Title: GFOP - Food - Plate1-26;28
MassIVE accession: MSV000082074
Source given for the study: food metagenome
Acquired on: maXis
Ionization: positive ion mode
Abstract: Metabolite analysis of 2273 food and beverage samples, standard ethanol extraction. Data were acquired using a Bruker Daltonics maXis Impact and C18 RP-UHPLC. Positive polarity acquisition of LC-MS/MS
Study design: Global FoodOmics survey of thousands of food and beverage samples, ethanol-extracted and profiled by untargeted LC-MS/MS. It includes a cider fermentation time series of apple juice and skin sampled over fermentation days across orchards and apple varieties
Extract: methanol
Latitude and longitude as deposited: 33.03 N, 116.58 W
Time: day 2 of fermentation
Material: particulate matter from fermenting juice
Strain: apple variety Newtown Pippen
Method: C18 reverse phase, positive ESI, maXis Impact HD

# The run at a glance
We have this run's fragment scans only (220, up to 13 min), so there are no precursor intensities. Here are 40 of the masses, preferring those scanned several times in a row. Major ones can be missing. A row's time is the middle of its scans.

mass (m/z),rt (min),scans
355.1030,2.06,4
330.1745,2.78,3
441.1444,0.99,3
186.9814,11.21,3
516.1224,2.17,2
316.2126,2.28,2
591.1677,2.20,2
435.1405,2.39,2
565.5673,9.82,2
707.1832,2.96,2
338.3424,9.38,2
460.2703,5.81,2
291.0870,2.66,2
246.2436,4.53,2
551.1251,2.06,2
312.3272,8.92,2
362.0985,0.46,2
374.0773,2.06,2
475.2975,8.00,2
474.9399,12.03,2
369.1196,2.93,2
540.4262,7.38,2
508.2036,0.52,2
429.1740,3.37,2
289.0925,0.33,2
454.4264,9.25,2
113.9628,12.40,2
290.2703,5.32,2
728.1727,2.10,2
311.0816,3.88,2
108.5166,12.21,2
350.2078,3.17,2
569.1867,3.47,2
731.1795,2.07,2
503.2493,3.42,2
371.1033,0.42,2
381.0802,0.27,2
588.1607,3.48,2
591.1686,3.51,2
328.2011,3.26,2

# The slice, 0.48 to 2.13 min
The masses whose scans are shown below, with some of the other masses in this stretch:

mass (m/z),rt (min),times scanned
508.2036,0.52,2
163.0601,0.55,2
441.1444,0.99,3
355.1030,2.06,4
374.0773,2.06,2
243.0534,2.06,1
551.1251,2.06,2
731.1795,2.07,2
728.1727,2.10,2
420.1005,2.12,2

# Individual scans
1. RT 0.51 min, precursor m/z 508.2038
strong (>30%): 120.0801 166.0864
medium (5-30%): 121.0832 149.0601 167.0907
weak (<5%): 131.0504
Level 4: C25H27FN7O2P | [M+H]+.

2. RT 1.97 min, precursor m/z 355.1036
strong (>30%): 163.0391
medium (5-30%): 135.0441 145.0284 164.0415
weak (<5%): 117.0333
C16H18O9, seen as [M+H]+. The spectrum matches Chlorogenic Acid, O=C(C=Cc1ccc(O)c(O)c1)OC1CC(O)(C(=O)O)CC(O)C1O (MSI level 2). Ambiguous: Cryptochlorogenic acid (O=C(C=Cc1ccc(O)c(O)c1)OC1C(O)CC(O)(C(=O)O)CC1O) fits too. Class: Organic oxygen compounds > Organooxygen compounds.
Peak formulas, by exact mass: 117.0333 C8H5O+; 135.0441 C8H7O2+; 145.0284 C9H5O2+; 163.0391 C9H7O3+

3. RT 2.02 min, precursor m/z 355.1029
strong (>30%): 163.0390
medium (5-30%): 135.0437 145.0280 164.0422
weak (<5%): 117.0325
C16H18O9, seen as [M+H]+. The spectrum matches Chlorogenic Acid, O=C(C=Cc1ccc(O)c(O)c1)OC1CC(O)(C(=O)O)CC(O)C1O (MSI level 2). Alternative with the same formula: Cryptochlorogenic acid (O=C(C=Cc1ccc(O)c(O)c1)OC1C(O)CC(O)(C(=O)O)CC1O). (Organic oxygen compounds / Organooxygen compounds).
Peak formulas, by exact mass: 117.0325 C8H5O+; 135.0437 C8H7O2+; 145.0280 C9H5O2+; 163.0390 C9H7O3+

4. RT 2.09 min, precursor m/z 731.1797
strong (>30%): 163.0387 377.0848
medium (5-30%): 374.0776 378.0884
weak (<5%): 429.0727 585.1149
Appears at about the same time as scan 2, and the two masses fit one molecule, C16H18O9, as [M+H]+ there and [2M+Na]+ here. The ion is then C32H36NaO18+.
Peak formulas, by exact mass: 163.0387 C9H7O3+; 377.0848 C16H18NaO9+

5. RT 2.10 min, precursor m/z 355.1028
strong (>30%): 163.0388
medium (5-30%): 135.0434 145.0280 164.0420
Level 2: Chlorogenic Acid | C16H18O9 | [M+H]+ | O=C(C=Cc1ccc(O)c(O)c1)OC1CC(O)(C(=O)O)CC(O)C1O Could also be Cryptochlorogenic acid (O=C(C=Cc1ccc(O)c(O)c1)OC1C(O)CC(O)(C(=O)O)CC1O). (Organic oxygen compounds / Organooxygen compounds).
Peak formulas, by exact mass: 135.0434 C8H7O2+; 145.0280 C9H5O2+; 163.0388 C9H7O3+

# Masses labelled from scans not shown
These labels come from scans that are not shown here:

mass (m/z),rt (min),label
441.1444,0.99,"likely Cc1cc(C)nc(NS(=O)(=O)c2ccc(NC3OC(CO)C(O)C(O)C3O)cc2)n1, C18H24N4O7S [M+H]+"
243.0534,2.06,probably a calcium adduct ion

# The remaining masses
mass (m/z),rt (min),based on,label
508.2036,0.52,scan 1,probably C25H27FN7O2P [M+H]+
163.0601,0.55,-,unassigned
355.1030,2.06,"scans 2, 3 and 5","putatively Chlorogenic Acid or an isomer, C16H18O9 [M+H]+"
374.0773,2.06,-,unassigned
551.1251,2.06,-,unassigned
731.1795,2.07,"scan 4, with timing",probably [2M+Na]+ of the molecule that gives 355.1030 (putatively Chlorogenic Acid or an isomer)
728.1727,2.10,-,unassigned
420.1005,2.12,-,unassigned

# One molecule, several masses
- At 2.06 min, 2 masses probably come from one molecule, putatively Chlorogenic Acid or an isomer (C16H18O9): 355.1030 [M+H]+ and 731.1795 [2M+Na]+.